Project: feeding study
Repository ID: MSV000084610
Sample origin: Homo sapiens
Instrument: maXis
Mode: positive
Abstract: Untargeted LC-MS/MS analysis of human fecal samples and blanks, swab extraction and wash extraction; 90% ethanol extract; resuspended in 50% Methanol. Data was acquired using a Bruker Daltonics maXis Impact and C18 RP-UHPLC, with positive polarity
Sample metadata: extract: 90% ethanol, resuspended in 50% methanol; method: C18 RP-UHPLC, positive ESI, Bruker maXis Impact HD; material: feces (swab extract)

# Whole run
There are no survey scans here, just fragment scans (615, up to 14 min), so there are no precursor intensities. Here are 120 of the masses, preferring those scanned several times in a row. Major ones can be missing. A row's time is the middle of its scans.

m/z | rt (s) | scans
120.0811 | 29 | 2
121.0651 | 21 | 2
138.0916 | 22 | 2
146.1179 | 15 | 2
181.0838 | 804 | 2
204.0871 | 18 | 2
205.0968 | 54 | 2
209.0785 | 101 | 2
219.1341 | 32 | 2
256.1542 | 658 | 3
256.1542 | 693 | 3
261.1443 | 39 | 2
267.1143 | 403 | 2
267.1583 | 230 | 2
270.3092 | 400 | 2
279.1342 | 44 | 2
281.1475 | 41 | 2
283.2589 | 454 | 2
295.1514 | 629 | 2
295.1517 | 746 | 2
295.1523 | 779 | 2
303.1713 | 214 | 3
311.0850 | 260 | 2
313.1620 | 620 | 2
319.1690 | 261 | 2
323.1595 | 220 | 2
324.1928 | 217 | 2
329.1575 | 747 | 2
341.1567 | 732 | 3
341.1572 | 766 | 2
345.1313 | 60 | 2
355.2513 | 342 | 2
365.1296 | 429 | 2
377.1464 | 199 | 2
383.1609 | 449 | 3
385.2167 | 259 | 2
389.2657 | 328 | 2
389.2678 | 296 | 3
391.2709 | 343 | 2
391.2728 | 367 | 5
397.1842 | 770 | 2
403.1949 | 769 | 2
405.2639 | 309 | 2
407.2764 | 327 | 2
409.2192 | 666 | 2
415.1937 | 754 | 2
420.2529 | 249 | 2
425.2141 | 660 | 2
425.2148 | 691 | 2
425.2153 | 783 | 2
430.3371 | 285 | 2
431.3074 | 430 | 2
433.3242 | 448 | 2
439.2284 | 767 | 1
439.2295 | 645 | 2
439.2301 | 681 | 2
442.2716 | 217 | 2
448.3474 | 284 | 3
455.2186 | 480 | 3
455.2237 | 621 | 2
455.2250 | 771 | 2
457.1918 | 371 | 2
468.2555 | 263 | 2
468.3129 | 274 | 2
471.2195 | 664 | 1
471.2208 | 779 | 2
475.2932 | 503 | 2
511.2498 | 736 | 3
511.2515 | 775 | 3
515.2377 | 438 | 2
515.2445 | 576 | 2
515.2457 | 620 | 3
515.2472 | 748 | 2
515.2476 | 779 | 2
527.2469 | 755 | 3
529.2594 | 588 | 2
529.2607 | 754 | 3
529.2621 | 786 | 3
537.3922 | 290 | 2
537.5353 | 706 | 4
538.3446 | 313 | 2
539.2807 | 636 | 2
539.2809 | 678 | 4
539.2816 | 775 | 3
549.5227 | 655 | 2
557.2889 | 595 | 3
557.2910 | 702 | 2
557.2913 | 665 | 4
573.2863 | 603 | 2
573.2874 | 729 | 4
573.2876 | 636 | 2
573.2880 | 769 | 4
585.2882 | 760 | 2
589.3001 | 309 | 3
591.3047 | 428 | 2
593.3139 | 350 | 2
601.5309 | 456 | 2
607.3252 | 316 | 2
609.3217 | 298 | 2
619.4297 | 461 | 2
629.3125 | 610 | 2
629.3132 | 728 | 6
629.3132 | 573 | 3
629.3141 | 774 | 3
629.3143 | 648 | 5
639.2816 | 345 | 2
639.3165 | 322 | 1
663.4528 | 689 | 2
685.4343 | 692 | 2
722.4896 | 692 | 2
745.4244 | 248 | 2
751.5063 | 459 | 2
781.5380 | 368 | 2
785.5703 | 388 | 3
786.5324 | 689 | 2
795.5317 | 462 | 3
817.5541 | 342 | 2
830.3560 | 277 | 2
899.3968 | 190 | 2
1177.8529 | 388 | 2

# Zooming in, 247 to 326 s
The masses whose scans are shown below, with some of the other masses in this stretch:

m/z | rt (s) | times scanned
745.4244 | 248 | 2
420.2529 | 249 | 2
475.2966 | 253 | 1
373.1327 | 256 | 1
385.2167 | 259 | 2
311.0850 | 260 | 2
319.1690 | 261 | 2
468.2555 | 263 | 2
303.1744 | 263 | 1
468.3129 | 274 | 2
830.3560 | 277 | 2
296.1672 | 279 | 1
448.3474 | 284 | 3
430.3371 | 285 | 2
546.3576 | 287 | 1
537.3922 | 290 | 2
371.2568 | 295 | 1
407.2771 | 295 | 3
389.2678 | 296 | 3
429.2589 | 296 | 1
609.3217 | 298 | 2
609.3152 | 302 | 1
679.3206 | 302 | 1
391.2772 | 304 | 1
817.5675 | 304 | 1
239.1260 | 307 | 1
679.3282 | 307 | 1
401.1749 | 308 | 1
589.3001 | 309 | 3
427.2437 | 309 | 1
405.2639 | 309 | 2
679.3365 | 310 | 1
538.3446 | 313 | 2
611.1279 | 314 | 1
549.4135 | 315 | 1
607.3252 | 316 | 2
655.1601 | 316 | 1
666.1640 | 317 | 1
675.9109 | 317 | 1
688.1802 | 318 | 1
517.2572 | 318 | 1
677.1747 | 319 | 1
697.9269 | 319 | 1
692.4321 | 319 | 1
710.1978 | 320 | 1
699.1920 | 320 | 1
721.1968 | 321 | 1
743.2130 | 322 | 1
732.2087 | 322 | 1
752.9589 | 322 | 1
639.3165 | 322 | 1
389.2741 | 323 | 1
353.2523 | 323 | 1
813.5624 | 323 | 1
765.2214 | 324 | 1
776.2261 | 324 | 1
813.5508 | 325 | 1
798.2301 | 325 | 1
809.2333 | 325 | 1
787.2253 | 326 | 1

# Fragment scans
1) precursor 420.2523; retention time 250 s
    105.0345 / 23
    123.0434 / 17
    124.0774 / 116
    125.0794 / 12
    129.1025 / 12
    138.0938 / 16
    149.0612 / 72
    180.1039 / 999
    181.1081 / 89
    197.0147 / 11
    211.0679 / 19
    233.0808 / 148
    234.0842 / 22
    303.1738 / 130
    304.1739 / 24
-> Best ion formula, uncertain: C22H34N3O5+. This scan alone may not settle the call. Much of the strong signal is not assigned to this ion.

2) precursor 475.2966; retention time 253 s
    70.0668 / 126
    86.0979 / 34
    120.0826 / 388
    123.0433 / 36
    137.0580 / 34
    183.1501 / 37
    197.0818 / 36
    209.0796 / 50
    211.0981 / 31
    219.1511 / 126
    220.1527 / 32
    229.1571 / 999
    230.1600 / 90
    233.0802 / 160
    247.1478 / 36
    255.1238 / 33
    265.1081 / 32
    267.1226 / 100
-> Best ion formula, uncertain: C22H43N4O5S+. The call may need more than this one scan. Estimated probability 0.55.
Peak formulas, by exact mass: 229.1571 = C14H19N3+• | 267.1226 = C14H19O5+

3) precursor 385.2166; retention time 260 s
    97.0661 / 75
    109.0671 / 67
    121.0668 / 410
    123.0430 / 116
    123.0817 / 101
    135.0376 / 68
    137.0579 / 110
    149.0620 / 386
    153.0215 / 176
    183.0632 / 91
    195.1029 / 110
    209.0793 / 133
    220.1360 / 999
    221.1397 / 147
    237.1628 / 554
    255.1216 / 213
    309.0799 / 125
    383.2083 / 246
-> Not annotated.

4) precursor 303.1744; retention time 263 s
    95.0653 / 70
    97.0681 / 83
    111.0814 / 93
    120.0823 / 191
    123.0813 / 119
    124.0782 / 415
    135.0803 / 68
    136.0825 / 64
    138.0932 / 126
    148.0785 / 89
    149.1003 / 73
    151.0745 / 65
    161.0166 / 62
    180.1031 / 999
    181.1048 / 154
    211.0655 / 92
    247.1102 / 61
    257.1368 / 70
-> Low-mass fragments fit 111.0814 C7H11O+.

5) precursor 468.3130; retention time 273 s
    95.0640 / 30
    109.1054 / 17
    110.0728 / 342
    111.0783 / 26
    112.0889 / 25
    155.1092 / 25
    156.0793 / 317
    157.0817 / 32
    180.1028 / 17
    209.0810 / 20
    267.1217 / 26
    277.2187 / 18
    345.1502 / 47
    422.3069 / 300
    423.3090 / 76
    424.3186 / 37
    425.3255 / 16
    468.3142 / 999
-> Best ion formula, uncertain: C26H46NO4S+. The call may need more than this one scan. Estimated probability 0.58.
Peak formulas, by exact mass: 180.1028 = C10H14NO2+ | 277.2187 = C15H33O2S+ | 468.3142 = C26H46NO4S+ (precursor)

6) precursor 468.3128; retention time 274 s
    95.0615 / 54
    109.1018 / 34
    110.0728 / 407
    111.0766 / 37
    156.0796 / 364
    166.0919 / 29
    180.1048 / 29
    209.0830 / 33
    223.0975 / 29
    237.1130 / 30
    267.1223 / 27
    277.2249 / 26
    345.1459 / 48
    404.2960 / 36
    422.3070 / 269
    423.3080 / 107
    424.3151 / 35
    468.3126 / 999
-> Best ion formula, uncertain: C26H46NO4S+. The call may need more than this one scan.

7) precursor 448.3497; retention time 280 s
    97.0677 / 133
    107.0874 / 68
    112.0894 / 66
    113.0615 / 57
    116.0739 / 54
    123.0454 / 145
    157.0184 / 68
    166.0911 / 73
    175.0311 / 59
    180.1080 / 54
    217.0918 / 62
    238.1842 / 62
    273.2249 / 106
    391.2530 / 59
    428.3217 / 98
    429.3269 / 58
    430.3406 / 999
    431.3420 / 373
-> Losses from the precursor: H2O to 430.3406.

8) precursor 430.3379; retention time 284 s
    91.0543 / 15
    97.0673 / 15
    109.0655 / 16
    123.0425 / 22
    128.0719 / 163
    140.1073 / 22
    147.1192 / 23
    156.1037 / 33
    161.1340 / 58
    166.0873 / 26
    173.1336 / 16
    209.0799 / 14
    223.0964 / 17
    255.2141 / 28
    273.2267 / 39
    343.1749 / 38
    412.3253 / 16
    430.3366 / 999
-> Low-mass fragments fit 173.1336 C13H17+, 109.0655 C7H9O+, 91.0543 C7H7+.

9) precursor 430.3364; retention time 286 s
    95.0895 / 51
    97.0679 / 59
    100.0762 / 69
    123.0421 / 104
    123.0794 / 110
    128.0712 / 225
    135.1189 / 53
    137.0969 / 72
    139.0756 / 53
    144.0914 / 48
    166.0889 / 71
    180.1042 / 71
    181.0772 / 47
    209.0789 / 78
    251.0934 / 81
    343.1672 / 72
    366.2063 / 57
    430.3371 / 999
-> Low-mass fragments fit 137.0969 C9H13O+, 128.0712 C6H10NO2+, 100.0762 C5H10NO+.

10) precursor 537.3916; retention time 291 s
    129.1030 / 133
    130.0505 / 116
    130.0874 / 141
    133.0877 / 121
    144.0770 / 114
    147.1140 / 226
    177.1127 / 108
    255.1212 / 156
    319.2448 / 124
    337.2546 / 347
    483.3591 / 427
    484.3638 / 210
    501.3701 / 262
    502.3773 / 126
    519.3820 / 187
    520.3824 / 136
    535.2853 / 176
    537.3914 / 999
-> Ion C30H53N2O6+, likely [M+H]+ of C30H52N2O6; structure open. Estimated probability 0.72. Class: Steroids and steroid derivatives.
Possible structures for C30H52N2O6 [M+H]+ (probability): Lys-CA, CC(CCC(=O)NC(CCCCN)C(=O)O)C1CCC2C3C(O)CC4CC(O)CCC4(C)C3CC(O)C12C: 0.16 | CC(CCC(=O)C(N)(CCCCN)C(=O)O)C1CCC2C3C(O)CC4CC(O)CCC4(C)C3CC(O)C12C: 0.05 | CC(CCC(=O)NCCCCC(N)C(=O)O)C1CCC2C3C(O)C(O)C4CC(O)CCC4(C)C3CCC12C (in silico): 0.04 | none of these: 0.75
Peak formulas, by exact mass: 129.1030 = C6H13N2O+ | 130.0505 = C5H8NO3+ | 130.0874 = C6H12NO2+ | 147.1140 = C6H15N2O2+ | 483.3591 = C30H47N2O3+ (loss of 3 H2O) | 501.3701 = C30H49N2O4+ (loss of 2 H2O) | 502.3773 = C30H50N2O4+• | 519.3820 = C30H51N2O5+ (loss of H2O) | 537.3914 = C30H53N2O6+ (precursor)

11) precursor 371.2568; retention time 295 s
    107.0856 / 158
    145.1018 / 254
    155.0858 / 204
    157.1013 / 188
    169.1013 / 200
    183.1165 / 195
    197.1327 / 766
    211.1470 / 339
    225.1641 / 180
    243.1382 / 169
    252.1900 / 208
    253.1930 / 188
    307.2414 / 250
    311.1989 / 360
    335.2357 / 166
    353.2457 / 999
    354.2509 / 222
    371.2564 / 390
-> Composition C24H35O3+; not identified further. Estimated probability 1.00. Class: Steroids and steroid derivatives. May be an in-source fragment.
Peak formulas, by exact mass: 107.0856 = C8H11+ | 145.1018 = C11H13+ | 155.0858 = C12H11+ | 157.1013 = C12H13+ | 169.1013 = C13H13+ | 183.1165 = C14H15+ | 197.1327 = C15H17+ | 225.1641 = C17H21+ | 243.1382 = C16H19O2+ | 307.2414 = C23H31+ (loss of CH2O2 + H2O) | 371.2564 = C24H35O3+ (precursor)

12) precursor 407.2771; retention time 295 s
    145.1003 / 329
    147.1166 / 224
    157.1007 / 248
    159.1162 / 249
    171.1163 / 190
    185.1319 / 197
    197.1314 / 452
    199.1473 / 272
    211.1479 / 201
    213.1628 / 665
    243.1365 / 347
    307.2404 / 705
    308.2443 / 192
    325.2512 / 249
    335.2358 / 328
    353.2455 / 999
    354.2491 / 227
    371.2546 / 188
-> Composition C24H39O5+; not identified further. This scan alone may not settle the call.

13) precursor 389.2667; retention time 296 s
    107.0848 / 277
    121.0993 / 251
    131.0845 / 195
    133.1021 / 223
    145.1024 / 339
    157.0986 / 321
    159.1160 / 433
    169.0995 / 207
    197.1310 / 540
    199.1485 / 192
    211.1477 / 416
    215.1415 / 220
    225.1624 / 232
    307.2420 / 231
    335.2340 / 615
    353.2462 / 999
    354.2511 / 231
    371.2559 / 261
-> Composition C24H37O4+; not identified further. This scan alone may not settle the call.

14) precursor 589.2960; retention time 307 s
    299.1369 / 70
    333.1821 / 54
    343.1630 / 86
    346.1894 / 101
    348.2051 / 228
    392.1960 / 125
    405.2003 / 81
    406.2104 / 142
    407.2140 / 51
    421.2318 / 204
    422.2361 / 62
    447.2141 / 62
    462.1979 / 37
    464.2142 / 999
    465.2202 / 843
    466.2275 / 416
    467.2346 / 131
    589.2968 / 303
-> Unknown.

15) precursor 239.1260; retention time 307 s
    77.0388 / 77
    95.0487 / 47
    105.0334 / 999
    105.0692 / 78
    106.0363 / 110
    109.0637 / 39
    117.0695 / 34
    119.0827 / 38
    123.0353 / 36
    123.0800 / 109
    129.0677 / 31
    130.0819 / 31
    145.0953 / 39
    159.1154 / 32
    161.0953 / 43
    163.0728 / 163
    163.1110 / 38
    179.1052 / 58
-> Low-mass fragments fit 105.0692 C8H9+.

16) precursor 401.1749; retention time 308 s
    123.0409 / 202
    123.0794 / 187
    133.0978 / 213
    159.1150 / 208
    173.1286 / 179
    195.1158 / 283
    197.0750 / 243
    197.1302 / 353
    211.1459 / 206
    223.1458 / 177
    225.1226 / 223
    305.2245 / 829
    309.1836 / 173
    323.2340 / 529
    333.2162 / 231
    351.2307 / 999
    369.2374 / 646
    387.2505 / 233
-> Not annotated.

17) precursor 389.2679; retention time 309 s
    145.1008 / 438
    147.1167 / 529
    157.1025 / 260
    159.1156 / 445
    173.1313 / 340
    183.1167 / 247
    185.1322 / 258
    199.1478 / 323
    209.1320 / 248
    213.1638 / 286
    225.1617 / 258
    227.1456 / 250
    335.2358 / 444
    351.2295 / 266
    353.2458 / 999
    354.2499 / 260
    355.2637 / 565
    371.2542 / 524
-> Composition C24H37O4+; not identified further. Estimated probability 1.00. Class: Steroids and steroid derivatives.
Peak formulas, by exact mass: 145.1008 = C11H13+ | 147.1167 = C11H15+ | 157.1025 = C12H13+ | 183.1167 = C14H15+ | 185.1322 = C14H17+ | 199.1478 = C15H19+ | 209.1320 = C16H17+ | 213.1638 = C16H21+ | 335.2358 = C24H31O+ (loss of 3 H2O)

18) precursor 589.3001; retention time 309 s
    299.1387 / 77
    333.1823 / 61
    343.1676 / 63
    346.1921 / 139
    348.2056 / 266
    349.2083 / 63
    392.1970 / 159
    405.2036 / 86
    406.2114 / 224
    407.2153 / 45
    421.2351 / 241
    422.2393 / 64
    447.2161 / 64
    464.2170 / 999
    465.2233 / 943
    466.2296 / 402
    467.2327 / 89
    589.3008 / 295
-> Ion C33H41N4O6+, likely [M+H]+ of C33H40N4O6; structure open. Estimated probability 0.87. Class: Tetrapyrroles and derivatives.
Possible structures for C33H40N4O6 [M+H]+ (probability): CC=C1C(=CC2=NC(=Cc3[nH]c(CC4NC(=O)C(CC)=C4C)c(C)c3CCC(=O)O)C(CCC(=O)O)=C2C)NC(=O)C1C (in silico): 0.13 | none of these: 0.87
Peak formulas, by exact mass: 299.1387 = C17H19N2O3+ | 333.1823 = C18H25N2O4+ | 343.1676 = C19H23N2O4+ | 346.1921 = C22H24N3O+ | 348.2056 = C19H28N2O4+• | 392.1970 = C23H26N3O3+ | 405.2036 = C21H29N2O6+ | 421.2351 = C22H33N2O6+ | 447.2161 = C28H31O5+ | 464.2170 = C26H30N3O5+

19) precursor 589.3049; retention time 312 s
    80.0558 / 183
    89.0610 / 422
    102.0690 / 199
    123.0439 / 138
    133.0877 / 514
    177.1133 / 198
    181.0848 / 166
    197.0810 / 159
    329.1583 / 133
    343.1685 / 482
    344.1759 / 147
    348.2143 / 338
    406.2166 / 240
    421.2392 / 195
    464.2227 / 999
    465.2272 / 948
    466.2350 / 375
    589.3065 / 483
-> Ion C33H41N4O6+, likely [M+H]+ of C33H40N4O6; structure open. This scan alone may not settle the call. Estimated probability 0.72.
Peak formulas, by exact mass: 329.1583 = C14H23N3O6+• | 344.1759 = C22H22N3O+ | 348.2143 = C15H30N3O6+ | 406.2166 = C29H28NO+ | 464.2227 = C31H30NO3+ | 465.2272 = C28H33O6+ | 466.2350 = C26H32N3O5+

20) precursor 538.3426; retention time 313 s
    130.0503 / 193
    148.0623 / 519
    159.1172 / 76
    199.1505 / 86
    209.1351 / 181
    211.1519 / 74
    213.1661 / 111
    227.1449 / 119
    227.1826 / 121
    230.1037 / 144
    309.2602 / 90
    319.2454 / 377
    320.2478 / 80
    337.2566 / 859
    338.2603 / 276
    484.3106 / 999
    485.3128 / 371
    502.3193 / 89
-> Losses from the precursor: 3 H2O to 484.3106. Low-mass fragments fit 159.1172 C12H15+, 130.0503 C5H8NO3+.

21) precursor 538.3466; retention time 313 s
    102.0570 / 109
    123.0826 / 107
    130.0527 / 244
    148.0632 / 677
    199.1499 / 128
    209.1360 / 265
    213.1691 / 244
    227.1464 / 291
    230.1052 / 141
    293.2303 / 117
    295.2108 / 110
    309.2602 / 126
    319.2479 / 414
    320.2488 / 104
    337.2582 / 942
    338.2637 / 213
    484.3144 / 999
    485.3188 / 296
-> Losses from the precursor: 3 H2O to 484.3144.

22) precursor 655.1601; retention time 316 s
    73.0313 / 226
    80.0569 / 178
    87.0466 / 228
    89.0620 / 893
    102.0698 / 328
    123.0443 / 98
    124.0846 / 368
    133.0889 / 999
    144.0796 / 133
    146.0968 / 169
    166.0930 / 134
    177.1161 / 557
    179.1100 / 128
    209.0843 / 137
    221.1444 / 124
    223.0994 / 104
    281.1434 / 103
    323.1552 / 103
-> Low-mass fragments fit 146.0968 C10H12N+.

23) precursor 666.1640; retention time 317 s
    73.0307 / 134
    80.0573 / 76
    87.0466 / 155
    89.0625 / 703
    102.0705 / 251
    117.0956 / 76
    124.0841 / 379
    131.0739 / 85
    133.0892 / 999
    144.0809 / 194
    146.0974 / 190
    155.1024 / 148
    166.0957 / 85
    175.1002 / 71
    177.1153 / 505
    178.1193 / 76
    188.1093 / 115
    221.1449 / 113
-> Low-mass fragments fit 146.0974 C10H12N+, 144.0809 C10H10N+.

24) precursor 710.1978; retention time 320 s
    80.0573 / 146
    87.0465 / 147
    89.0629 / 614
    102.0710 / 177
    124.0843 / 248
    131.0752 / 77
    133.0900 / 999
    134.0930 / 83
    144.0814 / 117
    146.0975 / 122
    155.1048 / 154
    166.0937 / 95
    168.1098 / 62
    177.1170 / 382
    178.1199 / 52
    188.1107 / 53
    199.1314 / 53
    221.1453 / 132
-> Low-mass fragments fit 146.0975 C10H12N+, 144.0814 C10H10N+.

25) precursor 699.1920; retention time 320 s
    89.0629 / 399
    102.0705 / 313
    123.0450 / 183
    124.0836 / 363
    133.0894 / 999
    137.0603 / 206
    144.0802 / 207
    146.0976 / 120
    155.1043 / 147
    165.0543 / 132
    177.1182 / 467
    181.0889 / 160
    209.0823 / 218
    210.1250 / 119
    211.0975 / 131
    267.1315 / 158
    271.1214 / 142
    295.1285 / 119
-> Low-mass fragments fit 146.0976 C10H12N+.

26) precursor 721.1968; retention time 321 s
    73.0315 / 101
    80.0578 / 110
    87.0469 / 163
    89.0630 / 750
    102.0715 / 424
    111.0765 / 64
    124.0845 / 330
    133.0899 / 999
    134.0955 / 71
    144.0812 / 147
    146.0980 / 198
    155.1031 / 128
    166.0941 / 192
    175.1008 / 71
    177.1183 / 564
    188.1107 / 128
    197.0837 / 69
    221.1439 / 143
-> Low-mass fragments fit 144.0812 C10H10N+.

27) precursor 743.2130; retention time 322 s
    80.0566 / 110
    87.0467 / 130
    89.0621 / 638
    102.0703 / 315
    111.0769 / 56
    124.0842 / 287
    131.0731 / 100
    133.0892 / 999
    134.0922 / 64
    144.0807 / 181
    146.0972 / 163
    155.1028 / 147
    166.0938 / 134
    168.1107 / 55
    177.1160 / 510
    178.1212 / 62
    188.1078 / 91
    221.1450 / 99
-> Low-mass fragments fit 146.0972 C10H12N+, 144.0807 C10H10N+.

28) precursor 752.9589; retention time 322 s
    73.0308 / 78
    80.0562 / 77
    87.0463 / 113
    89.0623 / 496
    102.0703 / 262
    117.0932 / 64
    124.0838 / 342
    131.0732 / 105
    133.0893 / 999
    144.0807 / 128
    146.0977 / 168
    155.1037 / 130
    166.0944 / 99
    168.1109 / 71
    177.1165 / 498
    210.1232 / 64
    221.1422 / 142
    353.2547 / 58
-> Low-mass fragments fit 146.0977 C10H12N+, 144.0807 C10H10N+.

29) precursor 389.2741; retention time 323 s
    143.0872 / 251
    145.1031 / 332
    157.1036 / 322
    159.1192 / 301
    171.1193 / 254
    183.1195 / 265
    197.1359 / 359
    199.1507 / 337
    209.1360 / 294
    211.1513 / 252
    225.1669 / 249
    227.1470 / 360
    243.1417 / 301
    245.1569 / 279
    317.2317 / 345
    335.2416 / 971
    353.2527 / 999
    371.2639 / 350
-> Candidate ion formulas, none certain: C21H41O4S+ 0.10. Losses from the precursor: H2O to 371.2639, 2 H2O to 353.2527, 3 H2O to 335.2416.

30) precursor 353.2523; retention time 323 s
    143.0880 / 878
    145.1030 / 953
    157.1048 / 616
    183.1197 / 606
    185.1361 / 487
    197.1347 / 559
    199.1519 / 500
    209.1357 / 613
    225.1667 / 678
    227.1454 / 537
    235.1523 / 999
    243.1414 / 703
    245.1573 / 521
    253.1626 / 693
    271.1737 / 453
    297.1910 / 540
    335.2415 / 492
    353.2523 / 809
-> Losses from the precursor: H2O to 335.2415, C4H8 to 297.1910.

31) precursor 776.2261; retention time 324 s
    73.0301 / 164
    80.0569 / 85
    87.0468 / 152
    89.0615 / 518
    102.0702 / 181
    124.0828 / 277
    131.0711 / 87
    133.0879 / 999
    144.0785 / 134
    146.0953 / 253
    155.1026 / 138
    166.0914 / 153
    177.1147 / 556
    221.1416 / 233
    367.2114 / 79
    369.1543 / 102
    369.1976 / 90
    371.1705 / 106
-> Low-mass fragments fit 131.0711 C6H11O3+.

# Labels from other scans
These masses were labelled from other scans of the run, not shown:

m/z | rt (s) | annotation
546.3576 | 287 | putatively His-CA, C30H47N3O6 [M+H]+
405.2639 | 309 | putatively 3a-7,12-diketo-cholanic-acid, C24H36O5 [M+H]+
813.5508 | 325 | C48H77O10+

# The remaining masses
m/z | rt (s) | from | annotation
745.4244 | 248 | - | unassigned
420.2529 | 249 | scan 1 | tentatively C22H34N3O5+ (the spectrum may be mixed)
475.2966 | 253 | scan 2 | tentatively C22H43N4O5S+
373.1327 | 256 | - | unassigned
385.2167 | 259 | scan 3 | unassigned
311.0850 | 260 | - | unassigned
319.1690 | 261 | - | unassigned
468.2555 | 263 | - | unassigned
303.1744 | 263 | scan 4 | unassigned
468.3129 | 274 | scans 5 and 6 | tentatively C26H46NO4S+
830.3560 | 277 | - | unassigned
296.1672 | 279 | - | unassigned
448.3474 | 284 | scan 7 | unassigned
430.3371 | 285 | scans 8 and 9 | unassigned
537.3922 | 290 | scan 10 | probably C30H52N2O6 [M+H]+
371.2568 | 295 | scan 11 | C24H35O3+
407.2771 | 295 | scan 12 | probably C24H39O5+
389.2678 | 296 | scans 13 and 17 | probably C24H37O4+
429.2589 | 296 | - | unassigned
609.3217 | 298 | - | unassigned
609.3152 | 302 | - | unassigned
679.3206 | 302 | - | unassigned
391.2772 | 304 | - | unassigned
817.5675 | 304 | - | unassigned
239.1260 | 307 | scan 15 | unassigned
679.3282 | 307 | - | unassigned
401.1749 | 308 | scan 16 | unassigned
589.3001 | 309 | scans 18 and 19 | probably C33H40N4O6 [M+H]+
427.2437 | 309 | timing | probably [M+Na]+ of the molecule that gives 405.2639 (putatively 3a-7,12-diketo-cholanic-acid)
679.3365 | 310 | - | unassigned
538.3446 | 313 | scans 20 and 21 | unassigned
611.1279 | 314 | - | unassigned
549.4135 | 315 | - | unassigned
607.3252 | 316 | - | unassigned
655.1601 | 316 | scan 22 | unassigned
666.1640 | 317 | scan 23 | unassigned
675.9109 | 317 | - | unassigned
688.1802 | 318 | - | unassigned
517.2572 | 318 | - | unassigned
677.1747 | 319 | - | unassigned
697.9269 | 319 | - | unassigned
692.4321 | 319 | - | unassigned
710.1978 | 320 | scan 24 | unassigned
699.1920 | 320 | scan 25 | unassigned
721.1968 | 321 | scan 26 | unassigned
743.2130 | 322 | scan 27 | unassigned
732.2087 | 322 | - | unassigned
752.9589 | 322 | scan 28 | unassigned
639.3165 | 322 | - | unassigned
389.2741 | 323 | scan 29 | unassigned
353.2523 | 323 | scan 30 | unassigned
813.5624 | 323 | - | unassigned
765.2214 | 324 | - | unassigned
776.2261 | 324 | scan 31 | unassigned
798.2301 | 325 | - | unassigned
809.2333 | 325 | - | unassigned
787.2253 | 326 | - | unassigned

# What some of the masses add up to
- At 309 s, 2 masses probably come from one molecule, putatively 3a-7,12-diketo-cholanic-acid (C24H36O5): 405.2639 [M+H]+ and 427.2437 [M+Na]+.